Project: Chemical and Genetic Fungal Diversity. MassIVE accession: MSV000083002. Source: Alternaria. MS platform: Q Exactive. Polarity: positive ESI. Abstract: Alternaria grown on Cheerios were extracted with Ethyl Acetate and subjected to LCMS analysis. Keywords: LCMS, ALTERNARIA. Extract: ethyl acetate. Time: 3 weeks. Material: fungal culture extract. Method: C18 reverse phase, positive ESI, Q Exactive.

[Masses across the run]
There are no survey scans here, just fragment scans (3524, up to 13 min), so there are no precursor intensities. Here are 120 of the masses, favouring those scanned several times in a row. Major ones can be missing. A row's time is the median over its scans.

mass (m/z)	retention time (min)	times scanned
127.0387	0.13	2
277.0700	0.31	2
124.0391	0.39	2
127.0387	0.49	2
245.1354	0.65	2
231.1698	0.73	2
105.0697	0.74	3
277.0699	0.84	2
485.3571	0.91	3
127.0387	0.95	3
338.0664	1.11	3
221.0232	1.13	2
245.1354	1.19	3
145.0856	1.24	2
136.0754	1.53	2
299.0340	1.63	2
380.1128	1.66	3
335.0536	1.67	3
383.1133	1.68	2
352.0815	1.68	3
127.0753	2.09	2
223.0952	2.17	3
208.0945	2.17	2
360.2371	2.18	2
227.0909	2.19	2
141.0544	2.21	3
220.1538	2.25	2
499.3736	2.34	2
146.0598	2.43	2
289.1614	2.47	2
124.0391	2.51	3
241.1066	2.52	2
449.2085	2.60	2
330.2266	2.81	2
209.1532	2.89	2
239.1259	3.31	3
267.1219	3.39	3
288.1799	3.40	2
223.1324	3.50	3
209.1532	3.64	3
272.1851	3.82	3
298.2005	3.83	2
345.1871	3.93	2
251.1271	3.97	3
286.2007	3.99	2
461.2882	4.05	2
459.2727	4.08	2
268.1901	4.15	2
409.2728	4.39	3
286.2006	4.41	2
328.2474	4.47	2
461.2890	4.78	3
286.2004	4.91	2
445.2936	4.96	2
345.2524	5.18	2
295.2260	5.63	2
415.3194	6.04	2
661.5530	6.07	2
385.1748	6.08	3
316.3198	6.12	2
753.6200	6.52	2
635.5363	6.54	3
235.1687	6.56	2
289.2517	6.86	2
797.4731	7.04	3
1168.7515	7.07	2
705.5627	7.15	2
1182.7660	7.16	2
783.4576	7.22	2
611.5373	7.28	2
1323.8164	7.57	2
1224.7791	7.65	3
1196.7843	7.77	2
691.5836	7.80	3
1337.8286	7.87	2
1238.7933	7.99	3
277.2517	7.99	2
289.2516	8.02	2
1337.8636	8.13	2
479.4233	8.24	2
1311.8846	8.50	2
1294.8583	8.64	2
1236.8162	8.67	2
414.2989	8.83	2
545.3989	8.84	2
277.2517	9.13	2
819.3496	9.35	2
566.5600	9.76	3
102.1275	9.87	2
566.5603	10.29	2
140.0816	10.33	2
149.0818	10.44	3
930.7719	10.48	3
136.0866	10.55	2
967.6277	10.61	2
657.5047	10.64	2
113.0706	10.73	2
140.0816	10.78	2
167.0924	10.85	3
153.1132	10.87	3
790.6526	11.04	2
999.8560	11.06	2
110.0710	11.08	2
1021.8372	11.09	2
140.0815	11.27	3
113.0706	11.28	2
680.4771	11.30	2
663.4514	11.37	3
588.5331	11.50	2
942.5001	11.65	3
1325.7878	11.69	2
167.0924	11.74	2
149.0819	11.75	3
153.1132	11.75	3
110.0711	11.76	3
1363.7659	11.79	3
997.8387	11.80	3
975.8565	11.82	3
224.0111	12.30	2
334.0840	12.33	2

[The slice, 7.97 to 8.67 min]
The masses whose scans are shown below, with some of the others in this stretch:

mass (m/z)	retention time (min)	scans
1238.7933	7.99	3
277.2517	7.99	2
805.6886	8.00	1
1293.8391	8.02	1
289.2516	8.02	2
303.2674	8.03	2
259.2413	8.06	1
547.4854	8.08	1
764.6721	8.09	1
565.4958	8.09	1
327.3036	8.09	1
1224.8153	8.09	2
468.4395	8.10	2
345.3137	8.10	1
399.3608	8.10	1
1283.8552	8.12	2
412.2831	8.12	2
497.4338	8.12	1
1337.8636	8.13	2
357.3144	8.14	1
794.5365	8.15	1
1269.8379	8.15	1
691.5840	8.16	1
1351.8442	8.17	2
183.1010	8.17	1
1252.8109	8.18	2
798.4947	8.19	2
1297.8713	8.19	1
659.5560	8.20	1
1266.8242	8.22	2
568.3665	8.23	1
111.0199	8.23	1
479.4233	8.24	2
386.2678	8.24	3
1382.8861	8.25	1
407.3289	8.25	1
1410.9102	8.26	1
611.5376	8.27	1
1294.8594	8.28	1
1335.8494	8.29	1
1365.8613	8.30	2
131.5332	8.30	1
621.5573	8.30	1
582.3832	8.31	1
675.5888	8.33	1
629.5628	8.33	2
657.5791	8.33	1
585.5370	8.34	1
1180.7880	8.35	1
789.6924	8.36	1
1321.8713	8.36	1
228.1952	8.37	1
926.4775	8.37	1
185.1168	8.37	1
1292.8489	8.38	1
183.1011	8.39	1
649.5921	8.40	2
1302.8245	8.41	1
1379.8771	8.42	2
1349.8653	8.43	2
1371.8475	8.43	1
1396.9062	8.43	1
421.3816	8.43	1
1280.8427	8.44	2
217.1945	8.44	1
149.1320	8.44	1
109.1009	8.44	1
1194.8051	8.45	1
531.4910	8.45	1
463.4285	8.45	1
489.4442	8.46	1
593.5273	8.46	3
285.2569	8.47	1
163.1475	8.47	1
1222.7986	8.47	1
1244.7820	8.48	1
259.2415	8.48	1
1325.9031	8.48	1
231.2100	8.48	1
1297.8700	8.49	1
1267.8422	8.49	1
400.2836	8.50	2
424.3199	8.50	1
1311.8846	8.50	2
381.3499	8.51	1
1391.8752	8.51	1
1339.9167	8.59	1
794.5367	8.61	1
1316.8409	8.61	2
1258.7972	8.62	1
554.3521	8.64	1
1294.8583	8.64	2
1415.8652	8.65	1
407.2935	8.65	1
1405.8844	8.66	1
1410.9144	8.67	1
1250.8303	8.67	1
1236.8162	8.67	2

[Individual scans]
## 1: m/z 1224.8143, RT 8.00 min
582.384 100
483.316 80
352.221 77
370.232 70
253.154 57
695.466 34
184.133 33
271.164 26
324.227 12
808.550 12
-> No confident match or formula.

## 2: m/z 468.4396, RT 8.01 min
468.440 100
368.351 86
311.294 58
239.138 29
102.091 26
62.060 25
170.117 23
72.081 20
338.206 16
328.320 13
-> [M+H]+ of C29H57NO3; a weak lead is CCCCCCCCCCCCCCCCCC(=O)OCCN1C(C)(C)CC(O)CC1(C)C or something close to it. Confidence 0.67. Class: Fatty Acyls.
Assigned peaks: 62.060 = C2H8NO+ | 72.081 = C4H10N+ | 102.091 = C5H12NO+ | 170.117 = C9H16NO2+ | 311.294 = C20H39O2+ | 328.320 = C20H42NO2+ | 368.351 = C23H46NO2+ | 468.440 = C29H58NO3+ (precursor)

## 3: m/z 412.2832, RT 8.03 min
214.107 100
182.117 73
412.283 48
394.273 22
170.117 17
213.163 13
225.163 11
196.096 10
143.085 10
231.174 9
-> Ion formula C26H38NO3+; adduct and structure open. Confidence 0.99. Class: Prenol lipids.
Assigned peaks: 143.085 = C11H11+ | 170.117 = C9H16NO2+ | 182.117 = C10H16NO2+ | 196.096 = C10H14NO3+ | 213.163 = C16H21+ | 225.163 = C17H21+ | 231.174 = C16H23O+ | 394.273 = C26H36NO2+ (H2O lost) | 412.283 = C26H38NO3+ (precursor)

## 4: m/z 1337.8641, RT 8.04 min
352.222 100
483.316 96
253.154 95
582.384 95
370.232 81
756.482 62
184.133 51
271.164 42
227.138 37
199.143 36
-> Unassigned.

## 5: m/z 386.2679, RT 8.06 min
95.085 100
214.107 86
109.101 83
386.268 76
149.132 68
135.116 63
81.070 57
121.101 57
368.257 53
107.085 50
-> Best ion formula, uncertain: C24H36NO3+. Confidence 0.89.
Assigned peaks: 81.070 = C6H9+ | 95.085 = C7H11+ | 107.085 = C8H11+ | 109.101 = C8H13+ | 135.116 = C10H15+ | 149.132 = C11H17+ | 368.257 = C24H34NO2+ (H2O lost) | 386.268 = C24H36NO3+ (precursor)

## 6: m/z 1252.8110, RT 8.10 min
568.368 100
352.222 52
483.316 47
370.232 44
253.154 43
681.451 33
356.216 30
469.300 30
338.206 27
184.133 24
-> Unassigned.

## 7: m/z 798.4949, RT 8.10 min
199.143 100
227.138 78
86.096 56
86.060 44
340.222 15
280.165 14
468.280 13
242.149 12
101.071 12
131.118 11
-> Ion C38H68N7O11+, likely [M+H]+ of C38H67N7O11; structure open. Confidence 0.80.
Assigned peaks: 86.060 = C4H8NO+ | 86.096 = C5H12N+ | 101.071 = C4H9N2O+ | 131.118 = C6H15N2O+ | 199.143 = C10H19N2O2+ | 227.138 = C11H19N2O3+ | 242.149 = C11H20N3O3+ | 280.165 = C14H22N3O3+ | 340.222 = C17H30N3O4+

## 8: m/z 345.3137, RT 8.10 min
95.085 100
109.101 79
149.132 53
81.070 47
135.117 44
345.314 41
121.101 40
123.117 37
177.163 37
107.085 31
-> Ion formula C24H41O+; adduct and structure open. Confidence 0.97.
Assigned peaks: 81.070 = C6H9+ | 95.085 = C7H11+ | 107.085 = C8H11+ | 109.101 = C8H13+ | 135.117 = C10H15+ | 149.132 = C11H17+ | 177.163 = C13H21+ | 345.314 = C24H41O+ (precursor)

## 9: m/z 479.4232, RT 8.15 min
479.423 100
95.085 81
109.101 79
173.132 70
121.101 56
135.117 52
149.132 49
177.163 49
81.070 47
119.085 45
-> Low-mass fragments fit 173.132 C13H17+, 149.132 C11H17+, 135.117 C10H15+, 119.085 C9H11+, 109.101 C8H13+, 95.085 C7H11+, 81.070 C6H9+.

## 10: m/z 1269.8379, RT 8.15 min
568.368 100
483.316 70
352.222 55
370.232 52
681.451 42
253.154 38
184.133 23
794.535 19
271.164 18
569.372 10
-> Best ion formula, uncertain: C61H113N12O16+. Confidence 0.63.
Assigned peaks: 184.133 = C10H18NO2+ | 253.154 = C13H21N2O3+ | 271.164 = C13H23N2O4+ | 352.222 = C18H30N3O4+ | 370.232 = C18H32N3O5+

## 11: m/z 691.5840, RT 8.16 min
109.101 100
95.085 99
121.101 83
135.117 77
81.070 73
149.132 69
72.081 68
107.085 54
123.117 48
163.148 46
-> Low-mass fragments fit 163.148 C12H19+, 149.132 C11H17+, 135.117 C10H15+, 109.101 C8H13+, 107.085 C8H11+, 95.085 C7H11+, 81.070 C6H9+, 72.081 C4H10N+.

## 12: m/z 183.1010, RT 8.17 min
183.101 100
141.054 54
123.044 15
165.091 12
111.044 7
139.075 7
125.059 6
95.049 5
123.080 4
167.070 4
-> Ion C10H15O3+, likely [M+H]+ of C10H14O3; structure open. Confidence 0.92.
Assigned peaks: 95.049 = C6H7O+ (C4H8O2 lost) | 111.044 = C6H7O2+ (C4H8O lost) | 123.044 = C7H7O2+ (C3H8O lost) | 123.080 = C8H11O+ (C2H4O2 lost) | 125.059 = C7H9O2+ (C3H6O lost) | 139.075 = C8H11O2+ (C2H4O lost) | 141.054 = C7H9O3+ (C3H6 lost) | 165.091 = C10H13O2+ (H2O lost) | 167.070 = C9H11O3+ (CH4 lost) | 183.101 = C10H15O3+ (precursor)

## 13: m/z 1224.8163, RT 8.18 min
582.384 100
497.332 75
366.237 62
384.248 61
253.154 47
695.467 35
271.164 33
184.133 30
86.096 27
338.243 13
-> Low-mass fragments fit 86.096 C5H12N+. Possible markers: 86.096 (leucine or isoleucine immonium).

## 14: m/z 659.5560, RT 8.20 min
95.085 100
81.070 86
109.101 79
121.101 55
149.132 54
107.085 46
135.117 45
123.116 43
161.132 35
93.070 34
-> Best ion formula, uncertain: C37H75N2O7+. Another ion of the same compound would help confirm this. Confidence 0.63.
Assigned peaks: 81.070 = C6H9+ | 93.070 = C7H9+ | 95.085 = C7H11+ | 107.085 = C8H11+ | 109.101 = C8H13+ | 135.117 = C10H15+ | 149.132 = C11H17+ | 161.132 = C12H17+

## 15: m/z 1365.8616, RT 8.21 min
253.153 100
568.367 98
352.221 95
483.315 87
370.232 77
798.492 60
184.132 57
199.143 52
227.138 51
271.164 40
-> Unassigned.

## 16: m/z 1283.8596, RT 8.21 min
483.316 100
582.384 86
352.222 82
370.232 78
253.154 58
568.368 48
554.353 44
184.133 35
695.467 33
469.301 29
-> Not annotated.

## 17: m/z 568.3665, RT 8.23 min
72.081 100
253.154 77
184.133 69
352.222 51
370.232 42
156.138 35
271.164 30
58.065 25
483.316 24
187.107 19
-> Low-mass fragments fit 156.138 C9H18NO+, 72.081 C4H10N+, 58.065 C3H8N+.

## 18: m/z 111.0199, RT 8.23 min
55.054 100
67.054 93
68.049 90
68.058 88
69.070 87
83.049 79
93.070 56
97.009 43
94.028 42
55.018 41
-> Low-mass fragments fit 55.018 C3H3O+.

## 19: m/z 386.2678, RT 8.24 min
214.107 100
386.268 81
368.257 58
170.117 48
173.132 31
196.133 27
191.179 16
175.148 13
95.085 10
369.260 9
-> Ion C24H36NO3+, likely [M+H]+ of C24H35NO3; structure open. Confidence 0.92.
Assigned peaks: 95.085 = C7H11+ | 170.117 = C9H16NO2+ | 173.132 = C13H17+ | 175.148 = C13H19+ | 191.179 = C14H23+ | 196.133 = C11H18NO2+ | 368.257 = C24H34NO2+ (H2O lost) | 386.268 = C24H36NO3+ (precursor)

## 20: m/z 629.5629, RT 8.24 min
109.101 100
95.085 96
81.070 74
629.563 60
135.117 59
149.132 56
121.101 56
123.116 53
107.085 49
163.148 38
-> Formula candidates: C45H73O+, score 0.82. The first would be C45H72O as [M+H]+. If C45H73O+: peaks explained: 163.148 C12H19+, 149.132 C11H17+, 135.117 C10H15+, 109.101 C8H13+, 107.085 C8H11+, 95.085 C7H11+, 81.070 C6H9+.

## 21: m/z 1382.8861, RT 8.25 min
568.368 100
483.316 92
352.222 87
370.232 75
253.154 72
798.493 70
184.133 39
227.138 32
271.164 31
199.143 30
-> No annotation.

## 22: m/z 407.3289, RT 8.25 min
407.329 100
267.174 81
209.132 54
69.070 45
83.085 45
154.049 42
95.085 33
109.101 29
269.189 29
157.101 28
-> Formula candidates: C29H43O+, score 0.54. If C29H43O+: fragments: 269.189 C19H25O+, 267.174 C19H23O+, 209.132 C16H17+, 157.101 C12H13+, 109.101 C8H13+, 95.085 C7H11+, 83.085 C6H11+, 69.070 C5H9+.

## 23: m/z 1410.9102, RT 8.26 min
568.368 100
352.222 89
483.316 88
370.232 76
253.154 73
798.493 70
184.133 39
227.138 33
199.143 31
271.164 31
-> No confident match or formula.

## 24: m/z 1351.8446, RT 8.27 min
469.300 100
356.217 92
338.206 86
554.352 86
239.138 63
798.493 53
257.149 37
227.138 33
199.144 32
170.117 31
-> Low-mass fragments fit 170.117 C9H16NO2+.

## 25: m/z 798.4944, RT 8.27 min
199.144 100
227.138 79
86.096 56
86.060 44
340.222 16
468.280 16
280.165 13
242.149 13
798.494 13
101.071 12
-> Ion C38H68N7O11+, likely [M+H]+ of C38H67N7O11; structure open. Confidence 0.80.
Assigned peaks: 86.060 = C4H8NO+ | 86.096 = C5H12N+ | 101.071 = C4H9N2O+ | 199.144 = C10H19N2O2+ | 227.138 = C11H19N2O3+ | 242.149 = C11H20N3O3+ | 280.165 = C14H22N3O3+ | 340.222 = C17H30N3O4+ | 798.494 = C38H68N7O11+ (precursor)

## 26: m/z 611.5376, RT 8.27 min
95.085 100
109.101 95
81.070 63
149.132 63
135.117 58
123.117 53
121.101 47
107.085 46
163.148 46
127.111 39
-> Best formula C41H70O3 as [M+H]+; not identified further.
Assigned peaks: 81.070 = C6H9+ | 95.085 = C7H11+ | 107.085 = C8H11+ | 109.101 = C8H13+ | 127.111 = C8H15O+ | 135.117 = C10H15+ | 149.132 = C11H17+ | 163.148 = C12H19+

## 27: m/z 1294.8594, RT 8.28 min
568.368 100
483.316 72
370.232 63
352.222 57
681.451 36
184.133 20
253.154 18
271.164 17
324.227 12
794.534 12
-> Not annotated.

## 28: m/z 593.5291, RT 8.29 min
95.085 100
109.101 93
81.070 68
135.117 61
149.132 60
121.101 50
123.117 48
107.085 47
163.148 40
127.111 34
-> Best ion formula, uncertain: C41H69O2+. Confidence 0.53.
Assigned peaks: 81.070 = C6H9+ | 95.085 = C7H11+ | 107.085 = C8H11+ | 109.101 = C8H13+ | 127.111 = C8H15O+ | 135.117 = C10H15+ | 149.132 = C11H17+ | 163.148 = C12H19+

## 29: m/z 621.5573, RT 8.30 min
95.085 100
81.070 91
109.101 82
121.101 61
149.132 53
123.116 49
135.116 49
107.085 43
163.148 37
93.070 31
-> Precursor ion composition C43H73O2+; no structure assigned.
Assigned peaks: 81.070 = C6H9+ | 93.070 = C7H9+ | 95.085 = C7H11+ | 107.085 = C8H11+ | 109.101 = C8H13+ | 135.116 = C10H15+ | 149.132 = C11H17+ | 163.148 = C12H19+

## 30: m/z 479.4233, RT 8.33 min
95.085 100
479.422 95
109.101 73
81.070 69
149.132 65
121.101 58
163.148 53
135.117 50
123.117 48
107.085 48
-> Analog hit: Protopanaxadiol | CC(C)=CCCC(C)(O)C1CCC2(C)C1C(O)CC1C3(C)CCC(O)C(C)(C)C3CCC12C | [M+H-2H2O]+ | delta +54.0470 | +C4H6. Ion formula C34H55O+. Treat the relationship as a lead only.
Assigned peaks: 81.070 = C6H9+ | 95.085 = C7H11+ | 107.085 = C8H11+ | 109.101 = C8H13+ | 135.117 = C10H15+ | 149.132 = C11H17+ | 163.148 = C12H19+ | 479.422 = C34H55O+ (precursor)

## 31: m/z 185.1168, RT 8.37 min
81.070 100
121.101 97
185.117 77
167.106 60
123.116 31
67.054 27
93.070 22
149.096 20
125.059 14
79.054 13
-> Ion C10H17O3+, likely [M+H]+ of C10H16O3; structure open. Confidence 0.94.
Assigned peaks: 67.054 = C5H7+ | 79.054 = C6H7+ | 81.070 = C6H9+ | 93.070 = C7H9+ (C3H8O3 lost) | 125.059 = C7H9O2+ (C3H8O lost) | 149.096 = C10H13O+ (2 H2O lost) | 167.106 = C10H15O2+ (H2O lost) | 185.117 = C10H17O3+ (precursor)

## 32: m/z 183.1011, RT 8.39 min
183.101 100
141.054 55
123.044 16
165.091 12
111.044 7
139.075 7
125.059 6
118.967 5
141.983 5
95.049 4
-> Ion C10H15O3+, likely [M+H]+ of C10H14O3; structure open. Confidence 0.92.
Assigned peaks: 95.049 = C6H7O+ (C4H8O2 lost) | 111.044 = C6H7O2+ (C4H8O lost) | 123.044 = C7H7O2+ (C3H8O lost) | 125.059 = C7H9O2+ (C3H6O lost) | 139.075 = C8H11O2+ (C2H4O lost) | 141.054 = C7H9O3+ (C3H6 lost) | 165.091 = C10H13O2+ (H2O lost) | 183.101 = C10H15O3+ (precursor)

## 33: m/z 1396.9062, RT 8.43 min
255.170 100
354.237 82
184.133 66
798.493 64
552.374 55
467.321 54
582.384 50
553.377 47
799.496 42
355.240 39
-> No annotation.

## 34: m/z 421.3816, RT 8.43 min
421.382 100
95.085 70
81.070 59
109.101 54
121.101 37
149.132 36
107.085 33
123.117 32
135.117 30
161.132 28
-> Ion formula C31H49+; adduct and structure open. Confidence 0.91.
Assigned peaks: 81.070 = C6H9+ | 95.085 = C7H11+ | 107.085 = C8H11+ | 109.101 = C8H13+ | 135.117 = C10H15+ | 149.132 = C11H17+ | 161.132 = C12H17+ | 421.382 = C31H49+ (precursor)

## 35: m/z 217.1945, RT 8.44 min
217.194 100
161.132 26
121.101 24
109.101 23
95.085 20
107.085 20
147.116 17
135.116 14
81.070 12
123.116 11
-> Ion formula C16H25+; adduct and structure open. Confidence 1.00.
Assigned peaks: 81.070 = C6H9+ | 95.085 = C7H11+ | 107.085 = C8H11+ | 109.101 = C8H13+ | 135.116 = C10H15+ (C6H10 lost) | 147.116 = C11H15+ (C5H10 lost) | 161.132 = C12H17+ (C4H8 lost) | 217.194 = C16H25+ (precursor)

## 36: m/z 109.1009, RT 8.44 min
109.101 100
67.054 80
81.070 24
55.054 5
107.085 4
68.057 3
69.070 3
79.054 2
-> Ion formula C8H13+; adduct and structure open. Confidence 1.00.
Assigned peaks: 55.054 = C4H7+ (C4H6 lost) | 67.054 = C5H7+ (C3H6 lost) | 81.070 = C6H9+ (C2H4 lost) | 109.101 = C8H13+ (precursor)

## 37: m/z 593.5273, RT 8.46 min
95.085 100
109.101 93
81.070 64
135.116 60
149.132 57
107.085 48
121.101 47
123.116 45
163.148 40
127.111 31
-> Best ion formula, uncertain: C41H69O2+. Confidence 0.53.
Assigned peaks: 81.070 = C6H9+ | 95.085 = C7H11+ | 107.085 = C8H11+ | 109.101 = C8H13+ | 127.111 = C8H15O+ | 135.116 = C10H15+ | 149.132 = C11H17+ | 163.148 = C12H19+

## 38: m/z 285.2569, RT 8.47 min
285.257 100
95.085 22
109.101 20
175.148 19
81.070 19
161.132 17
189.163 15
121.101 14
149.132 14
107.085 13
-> Ion formula C21H33+; adduct and structure open. Confidence 1.00. Class: Steroids and steroid derivatives.
Assigned peaks: 81.070 = C6H9+ | 95.085 = C7H11+ | 107.085 = C8H11+ | 109.101 = C8H13+ | 149.132 = C11H17+ | 161.132 = C12H17+ | 175.148 = C13H19+ | 189.163 = C14H21+ (C7H12 lost) | 285.257 = C21H33+ (precursor)
Ranked candidates: pregnanediol, CC(O)C1CCC2C3CCC4CC(O)CCC4(C)C3CCC12C as [M+H-2H2O]+: 23% | 5alpha-pregnene-3beta-ol, C=CC1CCC2C3CCC4CC(O)CCC4(C)C3CCC12C as [M+H-H2O]+: 4% | not listed: 73%

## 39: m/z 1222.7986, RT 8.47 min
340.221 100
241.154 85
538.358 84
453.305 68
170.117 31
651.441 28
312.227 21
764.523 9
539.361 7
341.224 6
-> Low-mass fragments fit 170.117 C9H16NO2+.

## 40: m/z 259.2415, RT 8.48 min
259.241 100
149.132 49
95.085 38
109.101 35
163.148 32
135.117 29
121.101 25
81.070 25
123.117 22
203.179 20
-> Ion formula C19H31+; adduct and structure open. Confidence 1.00.
Assigned peaks: 81.070 = C6H9+ | 95.085 = C7H11+ | 109.101 = C8H13+ | 135.117 = C10H15+ | 149.132 = C11H17+ | 163.148 = C12H19+ (C7H12 lost) | 203.179 = C15H23+ (C4H8 lost) | 259.241 = C19H31+ (precursor)

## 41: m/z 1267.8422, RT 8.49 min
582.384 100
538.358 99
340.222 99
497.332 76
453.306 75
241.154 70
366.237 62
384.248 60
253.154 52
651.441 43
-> No confident match or formula.

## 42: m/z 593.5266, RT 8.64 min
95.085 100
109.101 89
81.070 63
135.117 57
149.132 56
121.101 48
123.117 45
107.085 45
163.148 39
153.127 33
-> Best ion formula, uncertain: C41H69O2+. Confidence 0.53.
Assigned peaks: 81.070 = C6H9+ | 95.085 = C7H11+ | 107.085 = C8H11+ | 109.101 = C8H13+ | 135.117 = C10H15+ | 149.132 = C11H17+ | 153.127 = C10H17O+ | 163.148 = C12H19+

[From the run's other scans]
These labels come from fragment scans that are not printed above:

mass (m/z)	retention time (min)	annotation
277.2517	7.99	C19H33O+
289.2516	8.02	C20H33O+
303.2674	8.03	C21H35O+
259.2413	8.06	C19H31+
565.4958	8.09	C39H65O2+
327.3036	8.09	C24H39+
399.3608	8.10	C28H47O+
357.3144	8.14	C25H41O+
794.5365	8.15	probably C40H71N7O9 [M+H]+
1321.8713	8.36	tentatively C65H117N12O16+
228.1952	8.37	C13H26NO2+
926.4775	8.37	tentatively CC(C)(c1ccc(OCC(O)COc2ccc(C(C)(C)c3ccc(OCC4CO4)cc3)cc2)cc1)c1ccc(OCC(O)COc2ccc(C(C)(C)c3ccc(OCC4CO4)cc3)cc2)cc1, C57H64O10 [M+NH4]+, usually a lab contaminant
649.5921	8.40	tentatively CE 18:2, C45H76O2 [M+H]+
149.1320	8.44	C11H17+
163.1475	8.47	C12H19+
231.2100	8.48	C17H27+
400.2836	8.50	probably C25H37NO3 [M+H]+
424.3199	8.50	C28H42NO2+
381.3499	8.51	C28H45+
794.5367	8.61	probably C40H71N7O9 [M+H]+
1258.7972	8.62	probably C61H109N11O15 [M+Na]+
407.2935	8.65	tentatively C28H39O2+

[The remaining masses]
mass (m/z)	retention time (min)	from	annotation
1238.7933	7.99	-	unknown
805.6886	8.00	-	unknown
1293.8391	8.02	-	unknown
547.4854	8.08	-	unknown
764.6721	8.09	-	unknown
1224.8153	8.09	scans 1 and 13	unknown
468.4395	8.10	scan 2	tentatively CCCCCCCCCCCCCCCCCC(=O)OCCN1C(C)(C)CC(O)CC1(C)C or an isomer, C29H57NO3 [M+H]+, usually a lab contaminant
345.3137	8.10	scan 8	C24H41O+
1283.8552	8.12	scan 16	unknown
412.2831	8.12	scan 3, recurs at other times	C26H38NO3+ (perhaps background, or a peak's tail)
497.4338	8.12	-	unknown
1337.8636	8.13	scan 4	unknown
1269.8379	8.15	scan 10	tentatively C61H113N12O16+
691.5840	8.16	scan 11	unknown
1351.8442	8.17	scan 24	unknown
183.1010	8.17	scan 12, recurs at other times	probably C10H14O3 [M+H]+ (perhaps background, or a peak's tail)
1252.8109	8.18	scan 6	unknown
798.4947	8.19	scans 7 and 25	probably C38H67N7O11 [M+H]+
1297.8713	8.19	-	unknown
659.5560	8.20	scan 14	tentatively C37H75N2O7+
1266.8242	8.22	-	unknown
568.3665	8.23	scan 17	unknown
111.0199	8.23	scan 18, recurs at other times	unknown (perhaps background, or a peak's tail)
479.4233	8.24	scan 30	C34H55O+
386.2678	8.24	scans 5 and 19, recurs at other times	probably C24H35NO3 [M+H]+ (perhaps background, or a peak's tail)
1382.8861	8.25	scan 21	unknown
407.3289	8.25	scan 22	unknown
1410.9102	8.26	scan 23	unknown
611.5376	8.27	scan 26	probably C41H70O3 [M+H]+
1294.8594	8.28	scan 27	unknown
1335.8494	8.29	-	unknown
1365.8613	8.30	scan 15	unknown
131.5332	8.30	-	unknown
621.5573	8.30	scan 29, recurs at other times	C43H73O2+ (perhaps background, or a peak's tail)
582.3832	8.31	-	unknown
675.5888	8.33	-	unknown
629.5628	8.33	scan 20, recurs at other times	unknown (perhaps background, or a peak's tail)
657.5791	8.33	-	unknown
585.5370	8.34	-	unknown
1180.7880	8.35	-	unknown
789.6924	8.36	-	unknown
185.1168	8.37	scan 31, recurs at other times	probably C10H16O3 [M+H]+ (perhaps background, or a peak's tail)
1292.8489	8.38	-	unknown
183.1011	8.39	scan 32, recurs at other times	probably C10H14O3 [M+H]+ (perhaps background, or a peak's tail)
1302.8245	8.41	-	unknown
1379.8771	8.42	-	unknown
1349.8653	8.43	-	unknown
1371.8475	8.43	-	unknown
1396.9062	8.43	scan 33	unknown
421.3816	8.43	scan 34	C31H49+
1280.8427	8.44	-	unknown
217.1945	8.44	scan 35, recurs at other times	C16H25+ (perhaps background, or a peak's tail)
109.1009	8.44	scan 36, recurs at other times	C8H13+ (perhaps background, or a peak's tail)
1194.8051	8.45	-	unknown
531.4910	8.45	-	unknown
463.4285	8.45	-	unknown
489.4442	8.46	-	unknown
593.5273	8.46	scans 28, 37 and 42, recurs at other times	tentatively C41H69O2+ (perhaps background, or a peak's tail)
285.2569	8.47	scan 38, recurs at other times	C21H33+ (perhaps background, or a peak's tail)
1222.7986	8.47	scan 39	unknown
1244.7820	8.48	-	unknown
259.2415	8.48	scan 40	C19H31+
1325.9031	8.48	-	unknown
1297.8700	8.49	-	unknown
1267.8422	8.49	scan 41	unknown
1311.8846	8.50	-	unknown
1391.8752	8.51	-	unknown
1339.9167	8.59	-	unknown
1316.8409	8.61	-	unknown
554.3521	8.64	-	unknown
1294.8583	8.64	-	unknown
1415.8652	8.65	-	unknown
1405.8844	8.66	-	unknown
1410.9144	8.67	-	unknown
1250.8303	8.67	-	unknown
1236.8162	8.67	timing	probably [M+H]+ of the molecule that gives 1258.7972 (C61H109N11O15)

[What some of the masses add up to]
- At 8.62 min, 2 masses probably come from one molecule, C61H109N11O15: 1258.7972 [M+Na]+ and 1236.8162 [M+H]+.